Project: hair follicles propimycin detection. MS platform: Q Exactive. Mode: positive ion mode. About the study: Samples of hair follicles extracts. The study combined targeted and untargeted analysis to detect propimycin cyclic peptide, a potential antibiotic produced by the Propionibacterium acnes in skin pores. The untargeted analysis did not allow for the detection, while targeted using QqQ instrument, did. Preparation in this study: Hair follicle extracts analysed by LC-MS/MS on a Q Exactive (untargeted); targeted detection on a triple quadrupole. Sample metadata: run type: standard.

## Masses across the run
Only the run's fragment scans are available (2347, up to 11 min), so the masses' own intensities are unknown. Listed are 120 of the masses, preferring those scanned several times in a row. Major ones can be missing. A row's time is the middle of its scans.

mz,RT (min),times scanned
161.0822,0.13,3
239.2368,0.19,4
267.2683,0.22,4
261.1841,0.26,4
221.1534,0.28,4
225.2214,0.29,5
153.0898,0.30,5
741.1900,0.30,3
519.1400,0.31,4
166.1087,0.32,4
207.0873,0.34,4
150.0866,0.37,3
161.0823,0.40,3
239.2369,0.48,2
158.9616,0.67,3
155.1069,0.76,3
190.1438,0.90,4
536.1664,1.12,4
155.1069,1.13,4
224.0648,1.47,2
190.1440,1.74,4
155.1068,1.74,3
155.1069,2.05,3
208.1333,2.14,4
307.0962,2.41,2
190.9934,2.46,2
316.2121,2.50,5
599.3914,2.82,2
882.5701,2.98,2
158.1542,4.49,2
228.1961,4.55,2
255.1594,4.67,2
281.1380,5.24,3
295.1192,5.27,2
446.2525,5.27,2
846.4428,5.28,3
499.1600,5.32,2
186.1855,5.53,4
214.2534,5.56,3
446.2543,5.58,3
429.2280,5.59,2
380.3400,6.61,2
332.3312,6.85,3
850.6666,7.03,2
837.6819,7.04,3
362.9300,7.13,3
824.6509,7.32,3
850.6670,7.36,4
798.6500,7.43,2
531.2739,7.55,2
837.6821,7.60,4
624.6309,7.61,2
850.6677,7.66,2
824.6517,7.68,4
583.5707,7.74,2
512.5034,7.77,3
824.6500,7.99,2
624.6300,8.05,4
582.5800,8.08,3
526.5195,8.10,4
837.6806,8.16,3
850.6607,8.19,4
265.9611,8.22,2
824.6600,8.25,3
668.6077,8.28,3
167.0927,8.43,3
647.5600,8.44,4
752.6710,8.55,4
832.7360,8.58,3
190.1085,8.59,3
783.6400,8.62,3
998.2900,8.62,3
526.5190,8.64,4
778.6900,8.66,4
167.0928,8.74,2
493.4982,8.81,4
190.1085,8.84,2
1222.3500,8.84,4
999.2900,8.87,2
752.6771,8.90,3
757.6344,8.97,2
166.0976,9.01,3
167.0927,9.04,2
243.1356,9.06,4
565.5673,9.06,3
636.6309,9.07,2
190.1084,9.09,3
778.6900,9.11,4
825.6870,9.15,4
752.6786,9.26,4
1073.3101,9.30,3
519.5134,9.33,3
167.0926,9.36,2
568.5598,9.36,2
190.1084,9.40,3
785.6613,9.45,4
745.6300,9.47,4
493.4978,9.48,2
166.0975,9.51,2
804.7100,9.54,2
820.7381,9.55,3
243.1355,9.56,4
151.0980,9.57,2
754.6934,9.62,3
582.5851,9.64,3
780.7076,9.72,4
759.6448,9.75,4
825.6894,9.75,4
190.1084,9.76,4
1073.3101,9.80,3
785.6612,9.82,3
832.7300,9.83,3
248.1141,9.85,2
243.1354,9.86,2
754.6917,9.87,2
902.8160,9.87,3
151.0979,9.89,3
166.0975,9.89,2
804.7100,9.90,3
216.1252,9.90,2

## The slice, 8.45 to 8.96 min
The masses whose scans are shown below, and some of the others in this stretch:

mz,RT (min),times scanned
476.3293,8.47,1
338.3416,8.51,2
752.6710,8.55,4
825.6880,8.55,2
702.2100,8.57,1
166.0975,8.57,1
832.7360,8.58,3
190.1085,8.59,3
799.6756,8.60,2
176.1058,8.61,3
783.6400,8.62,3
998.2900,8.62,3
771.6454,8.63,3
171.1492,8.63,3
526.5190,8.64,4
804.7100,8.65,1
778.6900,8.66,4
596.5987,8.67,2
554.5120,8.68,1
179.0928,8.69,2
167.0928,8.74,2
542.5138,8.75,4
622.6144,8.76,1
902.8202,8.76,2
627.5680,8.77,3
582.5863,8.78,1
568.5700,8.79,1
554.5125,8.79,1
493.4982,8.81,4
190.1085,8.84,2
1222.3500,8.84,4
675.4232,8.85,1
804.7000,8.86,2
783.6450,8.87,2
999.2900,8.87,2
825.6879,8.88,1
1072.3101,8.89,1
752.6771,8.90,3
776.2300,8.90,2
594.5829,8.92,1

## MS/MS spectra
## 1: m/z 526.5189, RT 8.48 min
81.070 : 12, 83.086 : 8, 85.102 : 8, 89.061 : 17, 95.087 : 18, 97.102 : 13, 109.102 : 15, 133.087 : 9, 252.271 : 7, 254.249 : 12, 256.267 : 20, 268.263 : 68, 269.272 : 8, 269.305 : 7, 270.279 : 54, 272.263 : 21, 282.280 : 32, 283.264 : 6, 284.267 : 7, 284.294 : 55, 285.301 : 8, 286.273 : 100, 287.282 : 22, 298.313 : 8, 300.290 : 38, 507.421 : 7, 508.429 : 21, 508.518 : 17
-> Ranked ion formulas (unconfirmed): C33H68NO3+ 0.76. Top candidate: [M+H]+ of C33H67NO3. If C33H68NO3+: fragment formulas: 300.290 C18H38NO2+, 286.273 C17H36NO2+, 284.294 C18H38NO+, 283.264 C18H35O2+, 282.280 C18H36NO+, 270.279 C17H36NO+, 268.263 C17H34NO+, 254.249 C16H32NO+, 109.102 C8H13+, 97.102 C7H13+, 95.087 C7H11+, 85.102 C6H13+, 83.086 C6H11+, 81.070 C6H9+.

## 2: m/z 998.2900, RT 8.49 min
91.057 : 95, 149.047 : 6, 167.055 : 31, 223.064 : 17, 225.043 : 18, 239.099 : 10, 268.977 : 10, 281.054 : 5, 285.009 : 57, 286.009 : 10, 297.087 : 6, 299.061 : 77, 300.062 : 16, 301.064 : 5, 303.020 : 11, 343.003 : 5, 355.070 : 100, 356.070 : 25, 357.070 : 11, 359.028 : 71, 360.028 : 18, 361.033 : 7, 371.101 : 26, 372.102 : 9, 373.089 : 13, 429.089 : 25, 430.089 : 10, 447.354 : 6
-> Reads as siloxane background ion. Confidence 0.95.

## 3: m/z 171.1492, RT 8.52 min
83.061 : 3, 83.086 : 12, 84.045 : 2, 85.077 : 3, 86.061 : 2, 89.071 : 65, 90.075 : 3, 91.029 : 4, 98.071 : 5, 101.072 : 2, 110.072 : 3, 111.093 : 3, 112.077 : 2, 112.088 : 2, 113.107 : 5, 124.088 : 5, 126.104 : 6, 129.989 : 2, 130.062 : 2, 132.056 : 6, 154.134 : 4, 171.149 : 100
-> Ion C9H19N2O+, likely [M+H]+ of C9H18N2O; structure open. Confidence 0.82.
Annotated peaks:
  171.149 C9H19N2O+ precursor
  113.107 C6H13N2+ (loss of C3H6O)
  111.093 C6H11N2+ (loss of C3H8O)
  89.071 C3H9N2O+ (loss of C6H10)
  85.077 C4H9N2+ (loss of C5H10O)
  83.086 C6H11+ (loss of C3H8N2O)
  83.061 C4H7N2+ (loss of C5H12O)

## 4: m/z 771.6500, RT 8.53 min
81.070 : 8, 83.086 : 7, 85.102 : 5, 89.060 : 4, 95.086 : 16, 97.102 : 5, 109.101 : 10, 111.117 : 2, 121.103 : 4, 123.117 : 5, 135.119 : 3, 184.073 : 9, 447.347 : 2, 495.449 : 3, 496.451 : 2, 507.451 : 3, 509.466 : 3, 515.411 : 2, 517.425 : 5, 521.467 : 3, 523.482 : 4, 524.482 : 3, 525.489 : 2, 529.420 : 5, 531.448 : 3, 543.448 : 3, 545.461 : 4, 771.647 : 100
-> Fragments with one fitting formula: 123.117 C9H15+, 121.103 C9H13+, 111.117 C8H15+, 109.101 C8H13+, 97.102 C7H13+, 95.086 C7H11+, 89.060 C4H9O2+, 85.102 C6H13+, 83.086 C6H11+, 81.070 C6H9+.

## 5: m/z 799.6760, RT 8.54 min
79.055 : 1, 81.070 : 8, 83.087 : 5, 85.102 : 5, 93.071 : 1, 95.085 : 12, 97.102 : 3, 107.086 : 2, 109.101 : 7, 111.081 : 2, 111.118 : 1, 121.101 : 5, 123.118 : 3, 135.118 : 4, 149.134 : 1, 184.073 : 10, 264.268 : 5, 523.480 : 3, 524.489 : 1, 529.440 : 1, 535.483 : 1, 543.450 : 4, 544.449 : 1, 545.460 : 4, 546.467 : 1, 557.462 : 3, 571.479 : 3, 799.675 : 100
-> Fragments with one fitting formula: 123.118 C9H15+, 121.101 C9H13+, 111.118 C8H15+, 111.081 C7H11O+, 109.101 C8H13+, 107.086 C8H11+, 97.102 C7H13+, 95.085 C7H11+, 93.071 C7H9+, 85.102 C6H13+, 83.087 C6H11+, 81.070 C6H9+, 79.055 C6H7+.

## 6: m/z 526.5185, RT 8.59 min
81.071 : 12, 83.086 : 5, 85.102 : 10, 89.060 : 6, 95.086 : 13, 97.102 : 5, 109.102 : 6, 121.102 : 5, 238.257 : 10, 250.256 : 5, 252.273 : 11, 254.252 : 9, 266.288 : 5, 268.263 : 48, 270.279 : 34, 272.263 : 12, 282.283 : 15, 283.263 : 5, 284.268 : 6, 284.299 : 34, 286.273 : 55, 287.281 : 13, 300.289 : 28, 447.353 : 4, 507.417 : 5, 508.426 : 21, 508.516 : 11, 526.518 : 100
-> Best ion formula, uncertain: C33H68NO3+. Confidence 0.63.
Annotated peaks:
  526.518 C33H68NO3+ precursor
  300.289 C18H38NO2+
  286.273 C17H36NO2+
  283.263 C18H35O2+
  270.279 C17H36NO+
  268.263 C17H34NO+
  121.102 C9H13+
  109.102 C8H13+
  97.102 C7H13+
  95.086 C7H11+
  85.102 C6H13+
  83.086 C6H11+
  81.071 C6H9+

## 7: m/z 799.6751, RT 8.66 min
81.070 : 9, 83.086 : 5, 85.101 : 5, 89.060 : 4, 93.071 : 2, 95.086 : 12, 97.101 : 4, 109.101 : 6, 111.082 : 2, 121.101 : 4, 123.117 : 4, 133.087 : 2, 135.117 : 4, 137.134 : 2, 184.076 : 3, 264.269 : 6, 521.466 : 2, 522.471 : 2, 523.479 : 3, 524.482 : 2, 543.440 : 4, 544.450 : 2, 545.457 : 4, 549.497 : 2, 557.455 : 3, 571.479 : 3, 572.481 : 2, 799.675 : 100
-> Fragments with one fitting formula: 123.117 C9H15+, 111.082 C7H11O+, 109.101 C8H13+, 97.101 C7H13+, 95.086 C7H11+, 93.071 C7H9+, 89.060 C4H9O2+, 85.101 C6H13+, 83.086 C6H11+, 81.070 C6H9+.

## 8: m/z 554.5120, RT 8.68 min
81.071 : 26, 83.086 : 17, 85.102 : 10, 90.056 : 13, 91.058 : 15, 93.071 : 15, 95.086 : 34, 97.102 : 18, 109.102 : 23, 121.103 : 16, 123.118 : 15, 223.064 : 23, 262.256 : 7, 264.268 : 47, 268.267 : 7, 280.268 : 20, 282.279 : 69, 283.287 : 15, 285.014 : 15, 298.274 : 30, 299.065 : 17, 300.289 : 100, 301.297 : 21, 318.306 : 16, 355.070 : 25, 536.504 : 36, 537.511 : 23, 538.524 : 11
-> Tentatively the lipid Cer 34:1;O3 (C34H67NO4, [M+H]+). Confidence 0.58.
Annotated peaks:
  536.504 C34H66NO3+ (loss of H2O)
  300.289 C18H38NO2+
  298.274 C18H36NO2+
  282.279 C18H36NO+
  264.268 C18H34N+
  109.102 C8H13+
  97.102 C7H13+
  95.086 C7H11+
  93.071 C7H9+
  90.056 C3H8NO2+
  85.102 C6H13+
  83.086 C6H11+
  81.071 C6H9+

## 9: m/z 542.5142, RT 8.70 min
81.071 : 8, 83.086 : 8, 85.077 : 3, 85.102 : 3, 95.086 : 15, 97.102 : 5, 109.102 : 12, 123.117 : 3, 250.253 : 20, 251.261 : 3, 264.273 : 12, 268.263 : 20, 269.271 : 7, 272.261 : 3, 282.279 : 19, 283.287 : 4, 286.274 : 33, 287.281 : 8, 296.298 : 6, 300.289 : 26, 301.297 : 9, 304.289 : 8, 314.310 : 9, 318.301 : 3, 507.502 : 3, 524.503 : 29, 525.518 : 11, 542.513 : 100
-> Ion C33H68NO4+, likely [M+H]+ of C33H67NO4; structure open. Confidence 0.97. Likely class: Sphingolipids.
Annotated peaks:
  542.513 C33H68NO4+ precursor
  524.503 C33H66NO3+ (loss of H2O)
  318.301 C18H40NO3+
  300.289 C18H38NO2+
  286.274 C17H36NO2+
  282.279 C18H36NO+
  272.261 C16H34NO2+
  268.263 C17H34NO+
  250.253 C17H32N+
  123.117 C9H15+
  109.102 C8H13+
  97.102 C7H13+
  95.086 C7H11+
  85.102 C6H13+
  83.086 C6H11+
  81.071 C6H9+

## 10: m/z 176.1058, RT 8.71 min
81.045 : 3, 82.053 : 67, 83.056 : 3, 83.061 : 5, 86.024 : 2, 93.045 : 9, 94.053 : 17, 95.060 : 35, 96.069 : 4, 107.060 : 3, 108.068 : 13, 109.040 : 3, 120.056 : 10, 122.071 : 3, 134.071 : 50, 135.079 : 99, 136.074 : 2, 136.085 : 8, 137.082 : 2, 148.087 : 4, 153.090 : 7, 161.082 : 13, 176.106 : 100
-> No confident match or formula.

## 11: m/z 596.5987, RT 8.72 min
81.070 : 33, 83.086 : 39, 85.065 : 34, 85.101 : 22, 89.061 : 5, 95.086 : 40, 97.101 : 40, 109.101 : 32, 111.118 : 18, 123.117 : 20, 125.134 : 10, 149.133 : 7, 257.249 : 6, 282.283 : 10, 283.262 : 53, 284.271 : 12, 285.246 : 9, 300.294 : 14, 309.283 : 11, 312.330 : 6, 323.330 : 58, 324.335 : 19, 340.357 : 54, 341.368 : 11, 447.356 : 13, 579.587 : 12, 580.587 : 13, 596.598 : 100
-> Ranked ion formulas (unconfirmed): C38H78NO3+ 0.48. Fragments with one fitting formula: 149.133 C11H17+, 123.117 C9H15+, 109.101 C8H13+, 97.101 C7H13+, 95.086 C7H11+, 89.061 C4H9O2+, 85.101 C6H13+, 83.086 C6H11+, 81.070 C6H9+.

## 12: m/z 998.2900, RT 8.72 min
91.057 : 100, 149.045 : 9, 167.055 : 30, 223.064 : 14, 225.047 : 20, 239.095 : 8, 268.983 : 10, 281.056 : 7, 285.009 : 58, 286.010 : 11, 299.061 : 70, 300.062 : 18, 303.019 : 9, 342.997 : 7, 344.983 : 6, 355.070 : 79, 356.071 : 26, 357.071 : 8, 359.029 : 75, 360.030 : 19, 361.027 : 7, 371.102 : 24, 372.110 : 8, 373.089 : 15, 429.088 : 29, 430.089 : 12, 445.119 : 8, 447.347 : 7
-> Reads as siloxane background ion. Confidence 0.95.

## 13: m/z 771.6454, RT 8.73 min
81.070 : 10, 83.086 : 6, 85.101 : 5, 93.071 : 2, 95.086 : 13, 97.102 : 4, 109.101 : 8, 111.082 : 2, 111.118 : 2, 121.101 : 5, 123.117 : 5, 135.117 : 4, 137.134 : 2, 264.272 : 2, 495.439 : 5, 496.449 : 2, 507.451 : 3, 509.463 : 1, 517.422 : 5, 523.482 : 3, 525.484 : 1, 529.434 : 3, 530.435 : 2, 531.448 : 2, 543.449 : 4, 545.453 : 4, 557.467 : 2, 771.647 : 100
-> Ion C47H88NaO6+, likely [M+Na]+ of C47H88O6; structure open. This scan alone may not settle the call. Confidence 0.86.
Annotated peaks:
  771.647 C47H88NaO6+ precursor
  525.484 C33H65O4+
  523.482 C35H64NaO+
  507.451 C34H60NaO+
  137.134 C10H17+
  135.117 C10H15+
  123.117 C9H15+
  121.101 C9H13+
  111.118 C8H15+
  111.082 C7H11O+
  109.101 C8H13+
  97.102 C7H13+
  95.086 C7H11+
  93.071 C7H9+
  85.101 C6H13+
  83.086 C6H11+
  81.070 C6H9+

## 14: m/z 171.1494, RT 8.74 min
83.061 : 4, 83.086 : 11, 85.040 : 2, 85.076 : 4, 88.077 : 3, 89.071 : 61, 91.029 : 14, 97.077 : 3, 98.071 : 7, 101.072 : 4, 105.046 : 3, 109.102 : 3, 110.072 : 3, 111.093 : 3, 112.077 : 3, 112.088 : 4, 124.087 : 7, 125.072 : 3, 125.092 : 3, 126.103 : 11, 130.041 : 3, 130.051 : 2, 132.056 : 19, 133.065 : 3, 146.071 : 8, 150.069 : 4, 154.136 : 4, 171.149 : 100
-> Best ion formula, uncertain: C9H19N2O+. Confidence 0.54.
Annotated peaks:
  171.149 C9H19N2O+ precursor
  112.077 C6H10NO+ (loss of C3H9N)
  111.093 C6H11N2+ (loss of C3H8O)
  109.102 C8H13+ (loss of CH6N2O)
  101.072 C4H9N2O+ (loss of C5H10)
  97.077 C5H9N2+ (loss of C4H10O)
  89.071 C3H9N2O+ (loss of C6H10)
  88.077 C4H10NO+ (loss of C5H9N)
  85.076 C4H9N2+ (loss of C5H10O)
  83.086 C6H11+ (loss of C3H8N2O)
  83.061 C4H7N2+ (loss of C5H12O)

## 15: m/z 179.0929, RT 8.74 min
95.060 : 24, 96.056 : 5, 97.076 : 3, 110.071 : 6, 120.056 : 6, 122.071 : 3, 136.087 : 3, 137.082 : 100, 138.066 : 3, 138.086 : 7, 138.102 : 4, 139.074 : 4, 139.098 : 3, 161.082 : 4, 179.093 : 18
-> Ion C8H11N4O+, likely [M+H]+ of C8H10N4O; structure open. Confidence 0.83.
Annotated peaks:
  179.093 C8H11N4O+ precursor
  137.082 C6H9N4+ (loss of C2H2O)
  120.056 C6H6N3+ (loss of C2H5NO)
  110.071 C5H8N3+ (loss of C3H3NO)
  96.056 C4H6N3+ (loss of C4H5NO)
  95.060 C5H7N2+ (loss of C3H4N2O)

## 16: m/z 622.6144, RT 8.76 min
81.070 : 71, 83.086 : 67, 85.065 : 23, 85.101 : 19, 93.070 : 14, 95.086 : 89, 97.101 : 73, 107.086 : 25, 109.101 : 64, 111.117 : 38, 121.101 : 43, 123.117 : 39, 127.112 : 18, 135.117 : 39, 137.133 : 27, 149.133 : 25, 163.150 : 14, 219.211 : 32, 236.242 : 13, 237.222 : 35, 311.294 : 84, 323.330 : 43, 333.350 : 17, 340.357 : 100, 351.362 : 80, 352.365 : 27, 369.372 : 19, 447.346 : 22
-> Best ion formula, uncertain: C40H80NO3+. Confidence 0.56.
Annotated peaks:
  369.372 C24H49O2+
  351.362 C24H47O+
  340.357 C22H46NO+
  333.350 C24H45+
  323.330 C22H43O+
  311.294 C20H39O2+
  237.222 C16H29O+
  219.211 C16H27+
  149.133 C11H17+
  137.133 C10H17+
  135.117 C10H15+
  127.112 C8H15O+
  123.117 C9H15+
  121.101 C9H13+
  111.117 C8H15+
  109.101 C8H13+
  107.086 C8H11+
  97.101 C7H13+
  95.086 C7H11+
  93.070 C7H9+
  85.101 C6H13+
  85.065 C5H9O+
  83.086 C6H11+
  81.070 C6H9+

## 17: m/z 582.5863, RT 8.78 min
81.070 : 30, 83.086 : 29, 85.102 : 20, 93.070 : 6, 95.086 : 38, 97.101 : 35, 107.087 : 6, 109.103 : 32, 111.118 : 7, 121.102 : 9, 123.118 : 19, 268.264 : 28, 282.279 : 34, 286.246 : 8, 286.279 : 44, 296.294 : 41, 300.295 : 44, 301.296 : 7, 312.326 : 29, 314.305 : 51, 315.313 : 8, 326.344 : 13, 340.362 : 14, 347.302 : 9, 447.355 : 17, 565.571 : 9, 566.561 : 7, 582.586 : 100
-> Best ion formula, uncertain: C37H76NO3+. This spectrum alone may not be enough to confirm it. Confidence 0.50.
Annotated peaks:
  582.586 C37H76NO3+ precursor
  326.344 C21H44NO+
  314.305 C19H40NO2+
  312.326 C20H42NO+
  296.294 C19H38NO+
  282.279 C18H36NO+
  268.264 C17H34NO+
  121.102 C9H13+
  111.118 C8H15+
  109.103 C8H13+
  107.087 C8H11+
  97.101 C7H13+
  95.086 C7H11+
  93.070 C7H9+
  85.102 C6H13+
  83.086 C6H11+
  81.070 C6H9+

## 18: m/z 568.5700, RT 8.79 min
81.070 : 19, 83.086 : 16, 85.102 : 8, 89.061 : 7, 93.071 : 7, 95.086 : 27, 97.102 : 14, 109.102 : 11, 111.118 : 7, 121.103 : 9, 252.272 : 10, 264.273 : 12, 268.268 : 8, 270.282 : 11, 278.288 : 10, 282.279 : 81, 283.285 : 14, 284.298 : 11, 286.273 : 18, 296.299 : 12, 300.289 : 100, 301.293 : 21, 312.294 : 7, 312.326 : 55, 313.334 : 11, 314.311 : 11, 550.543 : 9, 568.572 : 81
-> Ranked ion formulas (unconfirmed): C36H74NO3+ 0.31. Fragments with one fitting formula: 111.118 C8H15+, 109.102 C8H13+, 97.102 C7H13+, 95.086 C7H11+, 93.071 C7H9+, 89.061 C4H9O2+, 85.102 C6H13+, 83.086 C6H11+, 81.070 C6H9+.

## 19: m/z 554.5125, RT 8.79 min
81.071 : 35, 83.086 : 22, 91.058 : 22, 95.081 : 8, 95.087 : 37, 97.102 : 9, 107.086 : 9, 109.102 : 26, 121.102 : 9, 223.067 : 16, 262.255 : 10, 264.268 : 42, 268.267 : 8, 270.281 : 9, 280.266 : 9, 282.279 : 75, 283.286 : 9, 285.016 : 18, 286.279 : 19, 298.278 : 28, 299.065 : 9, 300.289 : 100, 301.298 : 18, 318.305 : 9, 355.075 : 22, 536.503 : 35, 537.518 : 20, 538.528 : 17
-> Probably Cer 34:0;O4, C34H69NO5, as [M+H-H2O]+. Confidence 0.80.
Annotated peaks:
  536.503 C34H66NO3+ (loss of H2O)
  300.289 C18H38NO2+
  282.279 C18H36NO+
  270.281 C17H36NO+
  264.268 C18H34N+
  262.255 C18H32N+
  121.102 C9H13+
  109.102 C8H13+
  107.086 C8H11+
  97.102 C7H13+
  95.087 C7H11+
  83.086 C6H11+
  81.071 C6H9+

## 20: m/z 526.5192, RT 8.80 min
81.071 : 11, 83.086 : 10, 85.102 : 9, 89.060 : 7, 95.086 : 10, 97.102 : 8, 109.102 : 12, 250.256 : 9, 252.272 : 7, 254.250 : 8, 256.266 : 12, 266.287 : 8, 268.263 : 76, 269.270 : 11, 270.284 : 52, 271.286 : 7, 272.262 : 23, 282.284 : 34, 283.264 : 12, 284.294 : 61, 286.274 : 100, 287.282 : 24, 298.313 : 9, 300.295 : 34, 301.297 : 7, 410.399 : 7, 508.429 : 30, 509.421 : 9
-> Best ion formula, uncertain: C33H68NO3+. Confidence 0.63.
Annotated peaks:
  410.399 C26H52NO2+
  298.313 C19H40NO+
  286.274 C17H36NO2+
  284.294 C18H38NO+
  283.264 C18H35O2+
  268.263 C17H34NO+
  266.287 C18H36N+
  256.266 C16H34NO+
  109.102 C8H13+
  97.102 C7H13+
  95.086 C7H11+
  85.102 C6H13+
  83.086 C6H11+
  81.071 C6H9+

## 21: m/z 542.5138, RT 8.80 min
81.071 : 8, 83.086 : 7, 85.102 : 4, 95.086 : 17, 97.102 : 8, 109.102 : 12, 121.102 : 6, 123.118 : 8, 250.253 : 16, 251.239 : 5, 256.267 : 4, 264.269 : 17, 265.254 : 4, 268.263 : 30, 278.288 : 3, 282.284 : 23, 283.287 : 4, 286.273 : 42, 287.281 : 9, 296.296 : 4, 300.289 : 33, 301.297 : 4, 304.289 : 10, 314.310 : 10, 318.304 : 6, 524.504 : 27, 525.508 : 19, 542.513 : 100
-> Ion C33H68NO4+, likely [M+H]+ of C33H67NO4; structure open. Confidence 0.97.
Annotated peaks:
  542.513 C33H68NO4+ precursor
  524.504 C33H66NO3+ (loss of H2O)
  300.289 C18H38NO2+
  296.296 C19H38NO+
  286.273 C17H36NO2+
  268.263 C17H34NO+
  265.254 C18H33O+
  264.269 C18H34N+
  251.239 C17H31O+
  250.253 C17H32N+
  123.118 C9H15+
  121.102 C9H13+
  109.102 C8H13+
  97.102 C7H13+
  95.086 C7H11+
  85.102 C6H13+
  83.086 C6H11+
  81.071 C6H9+

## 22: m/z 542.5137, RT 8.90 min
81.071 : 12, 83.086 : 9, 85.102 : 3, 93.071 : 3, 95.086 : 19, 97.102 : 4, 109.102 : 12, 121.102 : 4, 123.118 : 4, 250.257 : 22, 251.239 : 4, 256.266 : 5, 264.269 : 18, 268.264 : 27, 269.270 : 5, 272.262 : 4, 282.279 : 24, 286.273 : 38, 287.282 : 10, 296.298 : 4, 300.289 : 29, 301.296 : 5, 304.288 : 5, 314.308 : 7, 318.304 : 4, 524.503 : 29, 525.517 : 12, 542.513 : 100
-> Ion C33H68NO4+, likely [M+H]+ of C33H67NO4; structure open. Confidence 0.98.
Annotated peaks:
  542.513 C33H68NO4+ precursor
  524.503 C33H66NO3+ (loss of H2O)
  314.308 C19H40NO2+
  300.289 C18H38NO2+
  286.273 C17H36NO2+
  282.279 C18H36NO+
  268.264 C17H34NO+
  264.269 C18H34N+
  256.266 C16H34NO+
  251.239 C17H31O+
  123.118 C9H15+
  121.102 C9H13+
  109.102 C8H13+
  97.102 C7H13+
  95.086 C7H11+
  93.071 C7H9+
  85.102 C6H13+
  83.086 C6H11+
  81.071 C6H9+

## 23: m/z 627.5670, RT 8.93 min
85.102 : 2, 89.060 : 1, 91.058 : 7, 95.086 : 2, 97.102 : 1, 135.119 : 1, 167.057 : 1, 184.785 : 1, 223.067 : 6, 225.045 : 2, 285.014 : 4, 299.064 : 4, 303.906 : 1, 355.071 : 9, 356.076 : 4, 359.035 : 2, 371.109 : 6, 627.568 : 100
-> Ion formula C40H76NaO3+; adduct and structure open. Another ion of the same compound would help confirm this.

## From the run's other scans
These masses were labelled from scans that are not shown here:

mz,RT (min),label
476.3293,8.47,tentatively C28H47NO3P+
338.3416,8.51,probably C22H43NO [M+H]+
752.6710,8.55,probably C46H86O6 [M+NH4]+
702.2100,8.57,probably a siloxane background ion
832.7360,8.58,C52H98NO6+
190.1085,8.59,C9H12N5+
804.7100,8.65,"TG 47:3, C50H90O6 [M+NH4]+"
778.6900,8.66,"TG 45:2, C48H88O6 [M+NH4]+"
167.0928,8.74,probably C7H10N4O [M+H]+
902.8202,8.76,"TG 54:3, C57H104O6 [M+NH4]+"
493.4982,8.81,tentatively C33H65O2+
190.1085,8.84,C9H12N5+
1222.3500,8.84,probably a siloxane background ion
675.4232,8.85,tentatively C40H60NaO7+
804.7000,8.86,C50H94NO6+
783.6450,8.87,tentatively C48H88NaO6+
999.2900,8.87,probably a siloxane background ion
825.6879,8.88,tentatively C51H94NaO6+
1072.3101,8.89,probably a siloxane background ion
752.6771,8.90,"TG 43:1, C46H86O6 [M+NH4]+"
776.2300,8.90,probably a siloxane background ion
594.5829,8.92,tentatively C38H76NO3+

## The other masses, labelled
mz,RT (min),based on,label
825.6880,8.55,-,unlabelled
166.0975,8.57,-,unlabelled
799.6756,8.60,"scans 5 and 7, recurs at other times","unlabelled (perhaps background, or a peak's tail)"
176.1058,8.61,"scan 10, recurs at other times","unlabelled (perhaps background, or a peak's tail)"
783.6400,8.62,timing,probably [M+Na]+ of the molecule that gives 778.6900 (TG 45:2)
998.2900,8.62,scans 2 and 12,probably a siloxane background ion
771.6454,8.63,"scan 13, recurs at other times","probably C47H88O6 [M+Na]+ (perhaps background, or a peak's tail)"
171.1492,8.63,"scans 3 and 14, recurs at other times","probably C9H18N2O [M+H]+ (perhaps background, or a peak's tail)"
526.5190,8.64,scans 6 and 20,tentatively C33H68NO3+
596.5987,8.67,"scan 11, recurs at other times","unlabelled (perhaps background, or a peak's tail)"
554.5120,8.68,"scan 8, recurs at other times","tentatively Cer 34:1;O3, C34H67NO4 [M+H]+ (perhaps background, or a peak's tail)"
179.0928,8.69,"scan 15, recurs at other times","probably C8H10N4O [M+H]+ (perhaps background, or a peak's tail)"
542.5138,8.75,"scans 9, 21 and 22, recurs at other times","probably C33H67NO4 [M+H]+ (perhaps background, or a peak's tail)"
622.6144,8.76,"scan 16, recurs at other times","tentatively C40H80NO3+ (perhaps background, or a peak's tail)"
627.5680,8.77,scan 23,probably C40H76NaO3+
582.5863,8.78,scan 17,tentatively C37H76NO3+
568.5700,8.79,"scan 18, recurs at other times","unlabelled (perhaps background, or a peak's tail)"
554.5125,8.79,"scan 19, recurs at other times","likely Cer 34:0;O4, C34H69NO5 [M+H-H2O]+ (perhaps background, or a peak's tail)"

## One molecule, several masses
- At 8.66 min, 2 masses probably come from one molecule, TG 45:2 (C48H88O6): 778.6900 [M+NH4]+ and 783.6400 [M+Na]+.